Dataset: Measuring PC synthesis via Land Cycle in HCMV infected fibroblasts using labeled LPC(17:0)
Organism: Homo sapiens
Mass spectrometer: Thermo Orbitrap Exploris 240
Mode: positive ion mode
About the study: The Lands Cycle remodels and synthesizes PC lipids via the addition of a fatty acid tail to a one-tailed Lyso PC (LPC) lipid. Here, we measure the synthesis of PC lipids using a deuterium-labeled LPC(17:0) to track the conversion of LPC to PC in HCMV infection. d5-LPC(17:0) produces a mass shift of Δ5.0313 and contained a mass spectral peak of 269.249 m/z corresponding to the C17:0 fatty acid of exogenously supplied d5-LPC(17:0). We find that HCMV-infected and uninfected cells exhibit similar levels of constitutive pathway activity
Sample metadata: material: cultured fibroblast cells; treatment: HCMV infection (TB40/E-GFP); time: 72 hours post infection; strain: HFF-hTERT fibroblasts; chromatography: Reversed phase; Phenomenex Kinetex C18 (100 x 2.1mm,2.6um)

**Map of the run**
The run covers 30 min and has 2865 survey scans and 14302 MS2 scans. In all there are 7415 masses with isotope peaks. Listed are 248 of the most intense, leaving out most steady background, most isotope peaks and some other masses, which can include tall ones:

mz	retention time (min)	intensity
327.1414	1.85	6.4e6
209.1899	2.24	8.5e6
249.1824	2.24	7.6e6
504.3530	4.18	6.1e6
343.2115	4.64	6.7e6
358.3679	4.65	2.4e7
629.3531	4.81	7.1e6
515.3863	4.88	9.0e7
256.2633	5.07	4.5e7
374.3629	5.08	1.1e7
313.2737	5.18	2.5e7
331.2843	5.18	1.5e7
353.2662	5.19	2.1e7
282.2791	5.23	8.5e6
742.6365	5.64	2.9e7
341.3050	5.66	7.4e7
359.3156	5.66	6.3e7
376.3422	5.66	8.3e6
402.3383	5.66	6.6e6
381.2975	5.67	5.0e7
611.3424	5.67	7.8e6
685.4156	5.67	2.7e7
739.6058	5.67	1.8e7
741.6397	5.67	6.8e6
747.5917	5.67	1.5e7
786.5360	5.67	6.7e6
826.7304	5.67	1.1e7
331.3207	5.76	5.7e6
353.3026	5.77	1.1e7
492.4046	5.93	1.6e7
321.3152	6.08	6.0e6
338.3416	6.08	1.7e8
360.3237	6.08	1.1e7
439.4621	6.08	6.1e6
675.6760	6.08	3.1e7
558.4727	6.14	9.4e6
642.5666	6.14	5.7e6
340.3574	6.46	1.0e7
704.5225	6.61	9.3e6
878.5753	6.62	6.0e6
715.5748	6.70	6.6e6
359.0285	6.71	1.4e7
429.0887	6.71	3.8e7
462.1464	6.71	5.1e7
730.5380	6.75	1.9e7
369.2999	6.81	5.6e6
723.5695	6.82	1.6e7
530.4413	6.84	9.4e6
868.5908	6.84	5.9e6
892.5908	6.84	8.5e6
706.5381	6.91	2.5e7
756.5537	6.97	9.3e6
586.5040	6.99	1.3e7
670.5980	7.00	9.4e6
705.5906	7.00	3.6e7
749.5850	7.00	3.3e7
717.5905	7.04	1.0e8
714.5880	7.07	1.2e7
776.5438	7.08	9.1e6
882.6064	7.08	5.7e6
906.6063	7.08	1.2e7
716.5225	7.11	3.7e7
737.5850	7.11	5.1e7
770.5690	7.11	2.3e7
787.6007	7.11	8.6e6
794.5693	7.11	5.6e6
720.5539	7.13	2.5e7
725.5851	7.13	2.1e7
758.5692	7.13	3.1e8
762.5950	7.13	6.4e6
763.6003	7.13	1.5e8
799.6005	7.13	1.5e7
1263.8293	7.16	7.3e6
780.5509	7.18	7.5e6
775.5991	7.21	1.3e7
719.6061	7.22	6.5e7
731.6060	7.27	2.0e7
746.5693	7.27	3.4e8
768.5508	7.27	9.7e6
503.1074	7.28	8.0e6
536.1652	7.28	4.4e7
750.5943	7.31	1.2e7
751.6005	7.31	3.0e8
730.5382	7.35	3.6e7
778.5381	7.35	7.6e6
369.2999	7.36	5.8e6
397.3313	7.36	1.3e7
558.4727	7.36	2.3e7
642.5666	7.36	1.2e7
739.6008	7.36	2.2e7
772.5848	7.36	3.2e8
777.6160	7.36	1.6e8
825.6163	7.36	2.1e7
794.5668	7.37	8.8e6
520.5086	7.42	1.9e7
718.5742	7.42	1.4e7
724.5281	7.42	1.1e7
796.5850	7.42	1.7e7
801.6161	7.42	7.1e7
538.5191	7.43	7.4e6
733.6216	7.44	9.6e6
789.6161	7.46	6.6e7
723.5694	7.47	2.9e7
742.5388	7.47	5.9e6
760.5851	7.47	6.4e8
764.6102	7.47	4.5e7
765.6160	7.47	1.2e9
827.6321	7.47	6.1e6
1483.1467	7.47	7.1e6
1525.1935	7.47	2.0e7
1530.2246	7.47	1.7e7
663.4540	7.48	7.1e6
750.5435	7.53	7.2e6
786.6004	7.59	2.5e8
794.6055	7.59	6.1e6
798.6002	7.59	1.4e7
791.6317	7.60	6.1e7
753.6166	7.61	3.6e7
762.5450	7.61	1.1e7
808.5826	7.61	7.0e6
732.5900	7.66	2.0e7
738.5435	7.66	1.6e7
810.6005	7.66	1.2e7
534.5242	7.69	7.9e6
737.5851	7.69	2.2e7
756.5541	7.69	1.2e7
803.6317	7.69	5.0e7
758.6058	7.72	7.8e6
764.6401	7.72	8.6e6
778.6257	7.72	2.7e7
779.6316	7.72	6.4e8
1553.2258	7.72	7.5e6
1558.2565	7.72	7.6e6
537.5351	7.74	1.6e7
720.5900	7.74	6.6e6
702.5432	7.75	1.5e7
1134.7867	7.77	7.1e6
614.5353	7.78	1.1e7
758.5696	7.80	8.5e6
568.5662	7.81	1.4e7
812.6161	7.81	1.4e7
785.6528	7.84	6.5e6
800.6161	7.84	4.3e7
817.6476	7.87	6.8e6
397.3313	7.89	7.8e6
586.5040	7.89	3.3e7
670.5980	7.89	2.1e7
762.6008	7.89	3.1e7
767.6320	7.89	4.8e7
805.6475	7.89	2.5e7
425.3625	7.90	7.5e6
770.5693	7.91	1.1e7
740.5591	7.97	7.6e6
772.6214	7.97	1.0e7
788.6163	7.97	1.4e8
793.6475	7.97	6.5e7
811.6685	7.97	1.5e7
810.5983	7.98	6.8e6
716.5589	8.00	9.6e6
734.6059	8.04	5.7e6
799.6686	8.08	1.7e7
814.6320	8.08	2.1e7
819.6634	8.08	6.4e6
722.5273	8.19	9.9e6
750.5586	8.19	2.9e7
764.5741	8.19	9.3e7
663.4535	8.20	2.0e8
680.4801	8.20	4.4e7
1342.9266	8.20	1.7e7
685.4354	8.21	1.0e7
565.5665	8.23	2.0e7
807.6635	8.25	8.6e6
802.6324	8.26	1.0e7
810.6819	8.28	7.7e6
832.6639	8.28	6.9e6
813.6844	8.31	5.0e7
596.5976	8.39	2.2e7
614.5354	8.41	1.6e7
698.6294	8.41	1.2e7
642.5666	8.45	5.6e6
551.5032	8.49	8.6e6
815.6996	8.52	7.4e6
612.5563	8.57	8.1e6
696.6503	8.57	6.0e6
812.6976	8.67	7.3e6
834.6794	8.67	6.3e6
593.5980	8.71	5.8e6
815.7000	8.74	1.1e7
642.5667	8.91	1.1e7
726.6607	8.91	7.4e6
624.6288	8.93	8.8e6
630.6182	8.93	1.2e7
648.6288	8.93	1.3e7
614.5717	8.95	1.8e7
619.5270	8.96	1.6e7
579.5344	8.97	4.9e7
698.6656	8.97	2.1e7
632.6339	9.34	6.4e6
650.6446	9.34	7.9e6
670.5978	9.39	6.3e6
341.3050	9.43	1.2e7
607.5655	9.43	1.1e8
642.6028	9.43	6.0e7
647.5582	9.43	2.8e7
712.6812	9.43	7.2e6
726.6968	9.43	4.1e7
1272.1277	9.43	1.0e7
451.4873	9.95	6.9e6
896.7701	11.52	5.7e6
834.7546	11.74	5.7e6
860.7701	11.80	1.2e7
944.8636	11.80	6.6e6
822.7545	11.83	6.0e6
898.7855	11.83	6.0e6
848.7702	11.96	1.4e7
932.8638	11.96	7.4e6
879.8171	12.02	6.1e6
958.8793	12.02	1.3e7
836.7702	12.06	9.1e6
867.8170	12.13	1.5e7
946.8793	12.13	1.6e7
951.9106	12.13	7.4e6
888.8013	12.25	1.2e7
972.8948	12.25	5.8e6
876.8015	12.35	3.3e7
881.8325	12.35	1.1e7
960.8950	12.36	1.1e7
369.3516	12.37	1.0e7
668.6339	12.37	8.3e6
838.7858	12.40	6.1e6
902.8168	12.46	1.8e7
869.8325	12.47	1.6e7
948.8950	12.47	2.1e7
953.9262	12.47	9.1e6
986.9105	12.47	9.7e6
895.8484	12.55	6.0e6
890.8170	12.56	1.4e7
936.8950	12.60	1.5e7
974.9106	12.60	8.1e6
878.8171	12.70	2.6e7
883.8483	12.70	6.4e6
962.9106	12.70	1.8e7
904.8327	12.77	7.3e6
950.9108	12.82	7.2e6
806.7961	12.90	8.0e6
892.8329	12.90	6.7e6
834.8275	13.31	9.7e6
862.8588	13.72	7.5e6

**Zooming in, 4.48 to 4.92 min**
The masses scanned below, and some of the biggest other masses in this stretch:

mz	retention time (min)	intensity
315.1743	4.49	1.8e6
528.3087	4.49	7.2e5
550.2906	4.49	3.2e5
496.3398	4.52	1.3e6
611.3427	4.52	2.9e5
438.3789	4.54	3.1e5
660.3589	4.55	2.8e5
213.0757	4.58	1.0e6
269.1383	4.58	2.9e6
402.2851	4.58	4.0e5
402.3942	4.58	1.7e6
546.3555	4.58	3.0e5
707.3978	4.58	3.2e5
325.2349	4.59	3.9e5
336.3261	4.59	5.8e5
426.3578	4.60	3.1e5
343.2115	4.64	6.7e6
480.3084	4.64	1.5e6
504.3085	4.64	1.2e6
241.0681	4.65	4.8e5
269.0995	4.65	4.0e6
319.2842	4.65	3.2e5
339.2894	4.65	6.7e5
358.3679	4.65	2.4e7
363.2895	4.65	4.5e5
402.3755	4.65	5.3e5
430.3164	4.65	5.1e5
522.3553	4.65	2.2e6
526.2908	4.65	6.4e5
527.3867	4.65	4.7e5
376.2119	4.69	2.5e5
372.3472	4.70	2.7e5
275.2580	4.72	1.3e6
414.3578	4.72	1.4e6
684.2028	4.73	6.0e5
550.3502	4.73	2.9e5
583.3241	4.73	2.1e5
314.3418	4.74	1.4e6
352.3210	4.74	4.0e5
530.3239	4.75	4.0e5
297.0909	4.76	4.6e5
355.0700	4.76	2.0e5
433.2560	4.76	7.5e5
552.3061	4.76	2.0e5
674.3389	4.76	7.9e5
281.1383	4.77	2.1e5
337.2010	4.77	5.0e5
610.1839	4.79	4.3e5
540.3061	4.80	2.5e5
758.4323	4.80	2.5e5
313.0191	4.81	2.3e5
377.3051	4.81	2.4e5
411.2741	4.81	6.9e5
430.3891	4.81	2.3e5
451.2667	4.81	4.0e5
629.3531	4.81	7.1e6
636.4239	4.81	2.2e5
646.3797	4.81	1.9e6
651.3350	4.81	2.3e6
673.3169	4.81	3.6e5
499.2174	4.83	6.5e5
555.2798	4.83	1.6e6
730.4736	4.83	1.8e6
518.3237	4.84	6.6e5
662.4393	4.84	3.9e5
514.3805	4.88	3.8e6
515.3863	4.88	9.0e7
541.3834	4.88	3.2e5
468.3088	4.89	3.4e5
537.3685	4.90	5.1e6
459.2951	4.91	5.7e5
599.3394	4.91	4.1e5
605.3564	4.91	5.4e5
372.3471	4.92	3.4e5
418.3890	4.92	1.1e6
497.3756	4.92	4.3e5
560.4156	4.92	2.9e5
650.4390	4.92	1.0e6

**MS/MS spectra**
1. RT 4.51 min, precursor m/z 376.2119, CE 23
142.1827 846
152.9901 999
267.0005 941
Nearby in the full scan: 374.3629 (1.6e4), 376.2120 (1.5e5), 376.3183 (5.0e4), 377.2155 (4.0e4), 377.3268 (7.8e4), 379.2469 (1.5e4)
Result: Best ion formula, uncertain: C21H30NO5+. This scan alone may not settle the call.

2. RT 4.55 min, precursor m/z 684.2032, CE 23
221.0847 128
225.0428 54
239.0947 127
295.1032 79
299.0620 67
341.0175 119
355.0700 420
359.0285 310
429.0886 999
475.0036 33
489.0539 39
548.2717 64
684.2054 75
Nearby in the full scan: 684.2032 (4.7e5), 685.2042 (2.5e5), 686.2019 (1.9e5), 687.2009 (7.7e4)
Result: Reads as siloxane background ion.

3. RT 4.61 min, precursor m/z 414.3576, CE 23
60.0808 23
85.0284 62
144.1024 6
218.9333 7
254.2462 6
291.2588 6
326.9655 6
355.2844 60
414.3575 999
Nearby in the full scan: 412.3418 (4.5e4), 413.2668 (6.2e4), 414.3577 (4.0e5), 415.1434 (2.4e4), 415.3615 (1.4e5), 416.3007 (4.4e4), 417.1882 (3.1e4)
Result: Level 3: CAR 17:0 | C24H47NO4 | [M+H]+.
Peak assignments: m/z 414.3575 C24H48NO4+ precursor; m/z 355.2844 C21H39O4+; m/z 144.1024 C7H14NO2+; m/z 85.0284 C4H5O2+; m/z 60.0808 C3H10N+

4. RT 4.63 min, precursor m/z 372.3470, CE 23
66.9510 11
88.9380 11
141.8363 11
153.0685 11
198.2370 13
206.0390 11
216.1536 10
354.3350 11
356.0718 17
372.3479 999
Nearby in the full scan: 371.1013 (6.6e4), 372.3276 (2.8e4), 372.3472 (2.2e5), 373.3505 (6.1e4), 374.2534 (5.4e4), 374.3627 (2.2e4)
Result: Best ion formula, uncertain: C22H46NO3+. This scan alone may not settle the call.

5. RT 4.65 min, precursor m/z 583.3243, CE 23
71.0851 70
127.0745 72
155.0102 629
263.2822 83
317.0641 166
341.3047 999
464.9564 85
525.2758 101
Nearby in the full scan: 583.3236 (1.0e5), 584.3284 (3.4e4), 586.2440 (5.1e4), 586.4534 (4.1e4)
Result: Likely the lipid LPI 18:0 (C27H53O12P, [M+H-H2O]+).
Peak assignments: m/z 341.3047 C21H41O3+; m/z 155.0102 C3H8O5P+; m/z 127.0745 C7H11O2+; m/z 71.0851 C5H11+

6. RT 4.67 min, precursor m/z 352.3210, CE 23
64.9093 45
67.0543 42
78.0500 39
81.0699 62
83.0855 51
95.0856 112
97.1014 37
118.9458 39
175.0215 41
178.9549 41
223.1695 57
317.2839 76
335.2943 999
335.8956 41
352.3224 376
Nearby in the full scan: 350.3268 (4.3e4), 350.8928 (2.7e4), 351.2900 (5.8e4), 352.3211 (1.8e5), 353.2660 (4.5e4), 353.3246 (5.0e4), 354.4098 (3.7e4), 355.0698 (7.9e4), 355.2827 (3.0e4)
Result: Composition C22H42NO2+; not identified further.
Peak assignments: m/z 352.3224 C22H42NO2+ precursor; m/z 335.2943 C22H39O2+; m/z 317.2839 C22H37O+; m/z 223.1695 C14H23O2+; m/z 95.0856 C7H11+; m/z 83.0855 C6H11+; m/z 81.0699 C6H9+; m/z 67.0543 C5H7+

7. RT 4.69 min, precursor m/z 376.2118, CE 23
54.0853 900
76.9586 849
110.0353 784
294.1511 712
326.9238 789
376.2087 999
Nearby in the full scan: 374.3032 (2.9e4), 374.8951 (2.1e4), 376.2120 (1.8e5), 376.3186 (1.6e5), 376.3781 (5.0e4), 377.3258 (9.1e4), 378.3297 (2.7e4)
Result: Best ion formula, uncertain: C21H30NO5+. This scan alone may not settle the call. The spectrum may be mixed.

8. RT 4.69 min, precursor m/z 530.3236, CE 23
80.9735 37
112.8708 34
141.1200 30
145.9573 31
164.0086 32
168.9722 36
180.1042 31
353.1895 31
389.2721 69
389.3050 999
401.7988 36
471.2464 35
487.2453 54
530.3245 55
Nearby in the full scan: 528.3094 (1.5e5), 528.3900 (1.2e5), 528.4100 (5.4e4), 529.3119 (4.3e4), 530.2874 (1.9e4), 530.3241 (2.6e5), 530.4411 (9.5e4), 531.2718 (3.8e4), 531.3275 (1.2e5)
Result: lysophosphatidylethanolamine; LPE 22:4; C27H48NO7P; [M+H]+.
Peak assignments: m/z 530.3245 C27H49NO7P+ precursor; m/z 389.3050 C25H41O3+

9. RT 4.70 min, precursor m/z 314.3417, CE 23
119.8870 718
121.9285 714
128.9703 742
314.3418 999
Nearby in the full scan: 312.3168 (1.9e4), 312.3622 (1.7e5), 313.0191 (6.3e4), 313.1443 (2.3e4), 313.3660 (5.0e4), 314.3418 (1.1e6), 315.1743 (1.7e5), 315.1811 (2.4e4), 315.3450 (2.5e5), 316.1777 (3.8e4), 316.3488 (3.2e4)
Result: Composition C20H44NO+; not identified further. This scan alone may not settle the call. Some main peaks are unassigned, so the spectrum may be mixed.

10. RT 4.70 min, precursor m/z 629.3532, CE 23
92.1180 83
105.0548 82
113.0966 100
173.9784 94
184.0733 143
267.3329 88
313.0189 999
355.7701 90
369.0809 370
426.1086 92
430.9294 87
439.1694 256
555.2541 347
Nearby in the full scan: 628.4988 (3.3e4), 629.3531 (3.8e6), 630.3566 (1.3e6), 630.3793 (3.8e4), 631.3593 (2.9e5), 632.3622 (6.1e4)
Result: Best ion formula, uncertain: C32H53O12+. This ion alone may not settle the call.
Peak assignments: m/z 313.0189 C12H9O10+; m/z 113.0966 C7H13O+; m/z 105.0548 C4H9O3+

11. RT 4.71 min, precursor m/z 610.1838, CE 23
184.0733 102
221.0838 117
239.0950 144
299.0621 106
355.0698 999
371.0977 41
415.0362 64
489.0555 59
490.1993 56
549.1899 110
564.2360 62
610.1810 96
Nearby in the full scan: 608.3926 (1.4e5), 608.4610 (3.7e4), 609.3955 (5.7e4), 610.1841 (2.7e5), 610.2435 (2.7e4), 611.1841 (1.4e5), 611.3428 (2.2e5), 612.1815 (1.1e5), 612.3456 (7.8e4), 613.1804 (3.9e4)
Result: Reads as siloxane background ion.

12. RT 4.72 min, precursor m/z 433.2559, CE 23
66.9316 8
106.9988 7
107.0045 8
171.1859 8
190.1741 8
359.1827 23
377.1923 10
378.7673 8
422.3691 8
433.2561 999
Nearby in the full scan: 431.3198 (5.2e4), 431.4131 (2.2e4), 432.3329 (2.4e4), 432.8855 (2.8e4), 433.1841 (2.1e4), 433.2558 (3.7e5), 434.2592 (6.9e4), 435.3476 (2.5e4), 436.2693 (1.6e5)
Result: Best ion formula, uncertain: C23H38NaO6+.

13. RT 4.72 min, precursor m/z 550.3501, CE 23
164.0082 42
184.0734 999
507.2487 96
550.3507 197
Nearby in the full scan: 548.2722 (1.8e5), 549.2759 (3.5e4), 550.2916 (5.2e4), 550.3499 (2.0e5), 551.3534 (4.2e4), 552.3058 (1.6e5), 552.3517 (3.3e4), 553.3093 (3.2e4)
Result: Best ion formula, uncertain: C27H53NO8P+.
Peak assignments: m/z 550.3507 C27H53NO8P+ precursor; m/z 184.0734 C5H15NO4P+

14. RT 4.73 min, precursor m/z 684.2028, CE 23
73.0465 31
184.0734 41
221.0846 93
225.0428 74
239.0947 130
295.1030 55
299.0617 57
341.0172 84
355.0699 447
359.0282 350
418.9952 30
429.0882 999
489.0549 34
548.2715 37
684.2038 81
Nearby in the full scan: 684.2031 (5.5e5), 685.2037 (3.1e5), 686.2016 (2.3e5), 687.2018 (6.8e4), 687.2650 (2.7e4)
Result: Reads as siloxane background ion.

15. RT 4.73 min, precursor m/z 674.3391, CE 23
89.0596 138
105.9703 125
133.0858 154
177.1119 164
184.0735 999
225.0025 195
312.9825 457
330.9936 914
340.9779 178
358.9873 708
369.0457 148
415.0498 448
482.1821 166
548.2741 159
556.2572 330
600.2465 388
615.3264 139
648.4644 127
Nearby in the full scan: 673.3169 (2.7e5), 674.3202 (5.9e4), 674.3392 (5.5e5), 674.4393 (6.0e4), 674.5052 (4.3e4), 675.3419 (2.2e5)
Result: Formula: undetermined. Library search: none.

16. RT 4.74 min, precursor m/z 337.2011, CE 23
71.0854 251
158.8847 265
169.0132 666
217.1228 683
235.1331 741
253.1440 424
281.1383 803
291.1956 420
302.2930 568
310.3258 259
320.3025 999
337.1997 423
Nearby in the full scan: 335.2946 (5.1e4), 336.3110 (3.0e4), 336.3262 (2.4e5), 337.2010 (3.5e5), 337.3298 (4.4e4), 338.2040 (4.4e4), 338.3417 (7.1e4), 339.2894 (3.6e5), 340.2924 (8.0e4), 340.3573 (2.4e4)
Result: Composition C19H29O5+; not identified further. May be an in-source fragment.
Peak assignments: m/z 337.1997 C19H29O5+ precursor; m/z 291.1956 C18H27O3+; m/z 281.1383 C15H21O5+; m/z 253.1440 C14H21O4+; m/z 235.1331 C14H19O3+; m/z 217.1228 C14H17O2+; m/z 169.0132 C7H5O5+; m/z 71.0854 C5H11+

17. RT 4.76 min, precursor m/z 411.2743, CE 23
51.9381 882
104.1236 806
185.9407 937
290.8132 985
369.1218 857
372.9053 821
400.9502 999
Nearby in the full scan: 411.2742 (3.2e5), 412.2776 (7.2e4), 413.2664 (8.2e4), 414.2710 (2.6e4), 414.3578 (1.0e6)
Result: Best ion formula, uncertain: C23H39O6+. This ion alone may not settle the call. Some main peaks are unassigned, so the spectrum may be mixed.

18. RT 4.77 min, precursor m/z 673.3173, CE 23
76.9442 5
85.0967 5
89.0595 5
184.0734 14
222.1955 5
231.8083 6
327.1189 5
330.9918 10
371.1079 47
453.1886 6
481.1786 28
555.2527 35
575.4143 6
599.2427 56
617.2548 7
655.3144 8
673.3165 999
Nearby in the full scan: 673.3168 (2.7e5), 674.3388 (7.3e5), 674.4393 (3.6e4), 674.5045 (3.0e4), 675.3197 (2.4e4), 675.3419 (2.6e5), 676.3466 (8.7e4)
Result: Elutes with scan 10, and the two masses fit one molecule, C32H52O12, as [M+H]+ there and [M+2Na-H]+ here. Going by this scan only: Mass differences fit C4H8 to 617.2548. Formula: undetermined. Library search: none.

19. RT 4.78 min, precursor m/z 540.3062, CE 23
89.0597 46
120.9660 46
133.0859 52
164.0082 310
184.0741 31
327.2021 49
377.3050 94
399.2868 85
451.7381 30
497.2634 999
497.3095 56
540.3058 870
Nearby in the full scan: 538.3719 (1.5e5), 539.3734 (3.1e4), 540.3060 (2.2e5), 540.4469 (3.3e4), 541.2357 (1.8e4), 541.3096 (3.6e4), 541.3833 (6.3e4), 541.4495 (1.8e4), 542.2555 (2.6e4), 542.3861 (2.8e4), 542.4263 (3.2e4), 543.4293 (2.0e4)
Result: Best ion formula, uncertain: C26H48NNaO7P+.
Peak assignments: m/z 540.3058 C26H48NNaO7P+ precursor; m/z 497.2634 C24H43NaO7P+; m/z 399.2868 C24H40NaO3+; m/z 377.3050 C24H41O3+; m/z 164.0082 C2H8NNaO4P+

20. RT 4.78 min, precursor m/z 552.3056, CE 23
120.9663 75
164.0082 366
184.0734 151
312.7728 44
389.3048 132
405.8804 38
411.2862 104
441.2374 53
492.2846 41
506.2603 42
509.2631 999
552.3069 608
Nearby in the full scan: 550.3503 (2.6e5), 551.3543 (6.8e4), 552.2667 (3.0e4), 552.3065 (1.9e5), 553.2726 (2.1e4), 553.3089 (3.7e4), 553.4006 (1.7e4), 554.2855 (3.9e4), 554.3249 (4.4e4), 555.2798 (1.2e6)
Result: Elutes with scan 8, and together they fit one molecule, C27H48NO7P, as [M+H]+ there and [M+Na]+ here. The ion is then C27H48NNaO7P+.
Peak assignments: m/z 552.3069 C27H48NNaO7P+ precursor; m/z 509.2631 C25H43NaO7P+; m/z 492.2846 C25H44NNaO5P+; m/z 441.2374 C21H39NaO6P+; m/z 411.2862 C25H40NaO3+; m/z 389.3048 C25H41O3+; m/z 164.0082 C2H8NNaO4P+

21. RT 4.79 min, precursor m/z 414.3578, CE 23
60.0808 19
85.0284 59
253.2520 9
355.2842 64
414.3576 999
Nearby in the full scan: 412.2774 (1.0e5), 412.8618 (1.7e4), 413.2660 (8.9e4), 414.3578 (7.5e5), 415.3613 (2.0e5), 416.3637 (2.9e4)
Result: Composition C24H48NO4+; not identified further. Class: Fatty Acyls.
Peak assignments: m/z 414.3576 C24H48NO4+ precursor; m/z 355.2842 C21H39O4+; m/z 253.2520 C17H33O+; m/z 85.0284 C4H5O2+; m/z 60.0808 C3H10N+

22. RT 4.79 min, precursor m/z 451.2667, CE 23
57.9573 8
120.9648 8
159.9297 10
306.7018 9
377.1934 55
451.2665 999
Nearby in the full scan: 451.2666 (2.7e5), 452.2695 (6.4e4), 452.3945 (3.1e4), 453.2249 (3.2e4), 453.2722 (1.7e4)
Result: Best ion formula, uncertain: C23H40NaO7+. This ion alone may not settle the call.
Peak assignments: m/z 451.2665 C23H40NaO7+ precursor; m/z 377.1934 C19H30NaO6+

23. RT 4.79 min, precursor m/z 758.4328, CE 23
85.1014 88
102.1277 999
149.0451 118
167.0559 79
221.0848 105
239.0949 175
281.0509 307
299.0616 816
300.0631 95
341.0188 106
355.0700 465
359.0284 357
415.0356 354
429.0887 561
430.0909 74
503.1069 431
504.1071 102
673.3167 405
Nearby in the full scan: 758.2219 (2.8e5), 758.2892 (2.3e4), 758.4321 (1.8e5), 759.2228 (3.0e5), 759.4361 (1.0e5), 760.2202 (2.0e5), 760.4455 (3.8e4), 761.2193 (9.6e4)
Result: Formula: undetermined. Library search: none. The spectrum may be mixed.

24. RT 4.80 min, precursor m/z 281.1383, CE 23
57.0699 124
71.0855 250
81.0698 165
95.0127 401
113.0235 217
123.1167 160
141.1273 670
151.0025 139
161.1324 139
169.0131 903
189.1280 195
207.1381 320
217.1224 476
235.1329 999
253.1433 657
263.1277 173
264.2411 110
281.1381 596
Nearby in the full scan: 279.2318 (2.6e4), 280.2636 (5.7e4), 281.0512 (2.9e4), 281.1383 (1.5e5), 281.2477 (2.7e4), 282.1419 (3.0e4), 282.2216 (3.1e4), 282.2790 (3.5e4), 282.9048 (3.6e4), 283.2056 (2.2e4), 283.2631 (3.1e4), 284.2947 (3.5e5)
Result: Appears at about the same time as scan 16, whose fragments include this mass, so it may be a piece formed before the scan. From this scan alone: Composition C15H21O5+; not identified further.
Peak assignments: m/z 281.1381 C15H21O5+ precursor; m/z 263.1277 C15H19O4+; m/z 253.1433 C14H21O4+; m/z 235.1329 C14H19O3+; m/z 217.1224 C14H17O2+; m/z 207.1381 C13H19O2+; m/z 189.1280 C13H17O+; m/z 169.0131 C7H5O5+; m/z 161.1324 C12H17+; m/z 141.1273 C9H17O+; m/z 123.1167 C9H15+; m/z 113.0235 C5H5O3+; m/z 95.0127 C5H3O2+; m/z 81.0698 C6H9+; m/z 71.0855 C5H11+; m/z 57.0699 C4H9+

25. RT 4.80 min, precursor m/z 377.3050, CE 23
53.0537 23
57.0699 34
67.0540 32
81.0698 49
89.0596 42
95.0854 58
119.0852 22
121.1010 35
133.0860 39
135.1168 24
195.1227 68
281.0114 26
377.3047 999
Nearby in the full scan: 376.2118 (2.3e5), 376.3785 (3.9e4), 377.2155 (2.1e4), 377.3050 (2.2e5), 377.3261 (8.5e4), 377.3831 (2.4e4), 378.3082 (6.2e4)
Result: Best ion formula, uncertain: C24H41O3+. This scan alone may not settle the call.
Candidates for C24H40O3 [M+H]+, with the chance of each: CCC1CCC2C3CCC4CCCCC4(C)C3CC(OC(=O)COC)C12C, p=0.07; CC(CC(O)C(=O)O)C1CCC2C3CCC4CCCCC4(C)C3CCC12C, p=0.03; something else, p=0.90
Peak assignments: m/z 377.3047 C24H41O3+ precursor; m/z 135.1168 C10H15+; m/z 121.1010 C9H13+; m/z 119.0852 C9H11+; m/z 95.0854 C7H11+; m/z 81.0698 C6H9+; m/z 67.0540 C5H7+; m/z 57.0699 C4H9+

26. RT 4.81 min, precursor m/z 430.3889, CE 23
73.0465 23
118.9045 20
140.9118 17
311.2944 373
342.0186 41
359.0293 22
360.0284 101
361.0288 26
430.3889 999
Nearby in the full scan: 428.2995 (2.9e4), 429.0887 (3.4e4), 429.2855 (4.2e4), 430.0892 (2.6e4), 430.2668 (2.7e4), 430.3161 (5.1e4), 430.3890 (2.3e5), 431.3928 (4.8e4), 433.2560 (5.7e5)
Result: Best ion formula, uncertain: C25H52NO4+.
Candidates for C25H52NO4 [M]+, with the chance of each: bis(2-hydroxyethyl)-methyl-(2-octadecanoyloxyethyl)azanium, CCCCCCCCCCCCCCCCCC(=O)OCC[N+](C)(CCO)CCO, p=0.10; something else, p=0.90
Peak assignments: m/z 430.3889 C25H52NO4+ precursor; m/z 311.2944 C20H39O2+

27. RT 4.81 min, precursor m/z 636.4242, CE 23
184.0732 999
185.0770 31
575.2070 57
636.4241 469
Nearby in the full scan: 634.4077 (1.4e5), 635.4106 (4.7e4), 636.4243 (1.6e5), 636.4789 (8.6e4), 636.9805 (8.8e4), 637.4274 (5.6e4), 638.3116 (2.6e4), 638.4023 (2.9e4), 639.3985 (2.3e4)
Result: Best ion formula, uncertain: C32H63NO9P+. This scan alone may not settle the call. The spectrum may be mixed.
Peak assignments: m/z 636.4241 C32H63NO9P+ precursor; m/z 184.0732 C5H15NO4P+

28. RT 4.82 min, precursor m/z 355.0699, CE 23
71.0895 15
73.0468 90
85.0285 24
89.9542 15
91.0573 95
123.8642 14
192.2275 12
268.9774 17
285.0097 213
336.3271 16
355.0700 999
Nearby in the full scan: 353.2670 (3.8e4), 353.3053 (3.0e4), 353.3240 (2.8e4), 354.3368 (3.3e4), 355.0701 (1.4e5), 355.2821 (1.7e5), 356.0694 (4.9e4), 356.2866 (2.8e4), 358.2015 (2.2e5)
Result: Reads as siloxane background ion. The spectrum may be mixed.

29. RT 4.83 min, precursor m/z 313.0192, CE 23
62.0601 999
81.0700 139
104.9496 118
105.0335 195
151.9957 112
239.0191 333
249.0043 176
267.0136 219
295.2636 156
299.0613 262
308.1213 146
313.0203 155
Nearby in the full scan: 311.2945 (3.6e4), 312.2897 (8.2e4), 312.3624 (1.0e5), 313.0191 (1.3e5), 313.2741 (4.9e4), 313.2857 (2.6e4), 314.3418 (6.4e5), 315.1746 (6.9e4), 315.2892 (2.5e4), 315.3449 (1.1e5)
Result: Appears at about the same time as scan 10, whose fragments include this mass, so it may be a piece broken off in the ion source. Without that clue: Best ion formula, uncertain: C23H6P+. May be an in-source fragment. The spectrum may be mixed.

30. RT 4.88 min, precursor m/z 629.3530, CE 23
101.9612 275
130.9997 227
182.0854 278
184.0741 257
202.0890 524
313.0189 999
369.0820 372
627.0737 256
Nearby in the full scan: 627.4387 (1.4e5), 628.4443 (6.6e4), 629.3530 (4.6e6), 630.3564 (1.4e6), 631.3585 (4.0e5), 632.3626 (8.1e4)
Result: Best ion formula, uncertain: C32H53O12+. This ion alone may not settle the call. Some main peaks are unassigned, so the spectrum may be mixed.

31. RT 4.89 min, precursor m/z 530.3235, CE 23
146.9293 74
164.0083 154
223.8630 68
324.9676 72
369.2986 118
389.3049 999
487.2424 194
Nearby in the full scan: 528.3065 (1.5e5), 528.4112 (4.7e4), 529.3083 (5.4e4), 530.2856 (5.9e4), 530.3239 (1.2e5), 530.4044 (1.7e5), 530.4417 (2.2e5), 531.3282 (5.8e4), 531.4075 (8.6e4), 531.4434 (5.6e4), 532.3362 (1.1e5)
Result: Composition C27H49NO7P+; not identified further.
Peak assignments: m/z 389.3049 C25H41O3+

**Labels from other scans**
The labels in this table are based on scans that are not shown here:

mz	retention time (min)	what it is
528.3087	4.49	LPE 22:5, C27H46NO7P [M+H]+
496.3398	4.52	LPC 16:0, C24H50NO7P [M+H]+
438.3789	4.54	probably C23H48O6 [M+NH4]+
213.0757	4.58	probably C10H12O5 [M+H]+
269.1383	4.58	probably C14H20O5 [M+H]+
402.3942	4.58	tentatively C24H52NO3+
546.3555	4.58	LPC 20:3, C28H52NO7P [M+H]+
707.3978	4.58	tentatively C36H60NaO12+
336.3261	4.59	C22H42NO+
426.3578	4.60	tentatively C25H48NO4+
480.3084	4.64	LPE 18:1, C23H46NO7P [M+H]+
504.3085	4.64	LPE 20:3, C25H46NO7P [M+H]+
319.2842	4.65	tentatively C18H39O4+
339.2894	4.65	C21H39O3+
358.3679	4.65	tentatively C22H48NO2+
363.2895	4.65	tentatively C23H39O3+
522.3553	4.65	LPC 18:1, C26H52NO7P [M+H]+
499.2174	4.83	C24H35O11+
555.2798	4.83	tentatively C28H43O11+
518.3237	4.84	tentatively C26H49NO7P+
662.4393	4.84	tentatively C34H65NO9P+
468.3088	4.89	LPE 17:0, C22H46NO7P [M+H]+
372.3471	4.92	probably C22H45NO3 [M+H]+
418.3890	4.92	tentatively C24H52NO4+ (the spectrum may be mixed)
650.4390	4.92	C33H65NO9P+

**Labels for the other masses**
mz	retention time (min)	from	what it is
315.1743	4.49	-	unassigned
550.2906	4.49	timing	probably [M+Na]+ of the molecule that gives 528.3087 (LPE 22:5)
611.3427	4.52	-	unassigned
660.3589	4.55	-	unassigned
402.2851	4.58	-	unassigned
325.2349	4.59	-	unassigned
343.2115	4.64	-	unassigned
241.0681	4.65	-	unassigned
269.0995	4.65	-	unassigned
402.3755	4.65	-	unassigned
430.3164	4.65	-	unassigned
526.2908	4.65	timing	probably [M+Na]+ of the molecule that gives 504.3085 (LPE 20:3)
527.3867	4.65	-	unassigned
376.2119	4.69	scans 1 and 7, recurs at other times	tentatively C21H30NO5+ (perhaps background, or a peak's tail)
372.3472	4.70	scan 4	tentatively C22H46NO3+
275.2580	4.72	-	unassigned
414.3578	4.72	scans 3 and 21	CAR 17:0, C24H47NO4 [M+H]+
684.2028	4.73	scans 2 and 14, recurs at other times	probably a siloxane background ion (perhaps background, or a peak's tail)
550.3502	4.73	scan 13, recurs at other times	tentatively C27H53NO8P+ (perhaps background, or a peak's tail)
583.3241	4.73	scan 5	likely LPI 18:0, C27H53O12P [M+H-H2O]+
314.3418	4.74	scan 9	probably C20H44NO+ (the spectrum may be mixed)
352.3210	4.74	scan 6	C22H42NO2+
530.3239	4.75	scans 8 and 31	LPE 22:4, C27H48NO7P [M+H]+
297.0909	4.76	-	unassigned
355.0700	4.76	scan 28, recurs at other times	probably a siloxane background ion (perhaps background, or a peak's tail)
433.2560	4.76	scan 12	tentatively C23H38NaO6+
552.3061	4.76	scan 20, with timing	probably [M+Na]+ of the molecule that gives 530.3239 (LPE 22:4)
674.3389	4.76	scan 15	unassigned
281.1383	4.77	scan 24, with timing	C15H21O5+, probably an in-source fragment of the molecule that gives 337.2010 (C19H29O5+)
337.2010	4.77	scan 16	probably C19H29O5+
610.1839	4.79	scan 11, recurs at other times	probably a siloxane background ion (perhaps background, or a peak's tail)
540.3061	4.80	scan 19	tentatively C26H48NNaO7P+
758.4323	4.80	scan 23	unassigned
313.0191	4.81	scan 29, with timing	C23H6P+, probably an in-source fragment of the molecule that gives 629.3531 (tentatively C32H52O12)
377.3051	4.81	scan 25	tentatively C24H41O3+
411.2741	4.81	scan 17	tentatively C23H39O6+ (the spectrum may be mixed)
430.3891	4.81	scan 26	tentatively C25H52NO4+
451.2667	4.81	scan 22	tentatively C23H40NaO7+
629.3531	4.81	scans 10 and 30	tentatively C32H53O12+, which with 651.3350, 646.3797, 673.3169 and 313.0191 fits [M+H]+ of C32H52O12
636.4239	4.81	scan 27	tentatively C32H63NO9P+ (the spectrum may be mixed)
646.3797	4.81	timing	probably [M+NH4]+ of the molecule that gives 629.3531 (tentatively C32H52O12)
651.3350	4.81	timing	probably [M+Na]+ of the molecule that gives 629.3531 (tentatively C32H52O12)
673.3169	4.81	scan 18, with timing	probably [M+2Na-H]+ of the molecule that gives 629.3531 (tentatively C32H52O12)
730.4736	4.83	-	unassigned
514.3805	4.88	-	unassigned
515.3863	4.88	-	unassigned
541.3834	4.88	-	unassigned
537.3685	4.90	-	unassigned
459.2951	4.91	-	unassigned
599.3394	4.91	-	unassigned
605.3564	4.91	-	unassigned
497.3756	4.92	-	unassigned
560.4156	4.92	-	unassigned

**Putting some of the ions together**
- At 4.49 min, 2 masses probably come from one molecule, LPE 22:5 (C27H46NO7P): 528.3087 [M+H]+ and 550.2906 [M+Na]+.
- At 4.64 min, 2 masses probably come from one molecule, LPE 20:3 (C25H46NO7P): 504.3085 [M+H]+ and 526.2908 [M+Na]+.
- At 4.75 min, 2 masses probably come from one molecule, LPE 22:4 (C27H48NO7P): 530.3239 [M+H]+ and 552.3061 [M+Na]+.
- At 4.81 min, 5 masses probably come from one molecule, C32H52O12: 629.3531 [M+H]+, 651.3350 [M+Na]+, 646.3797 [M+NH4]+, 673.3169 [M+2Na-H]+ and 313.0191 fragment.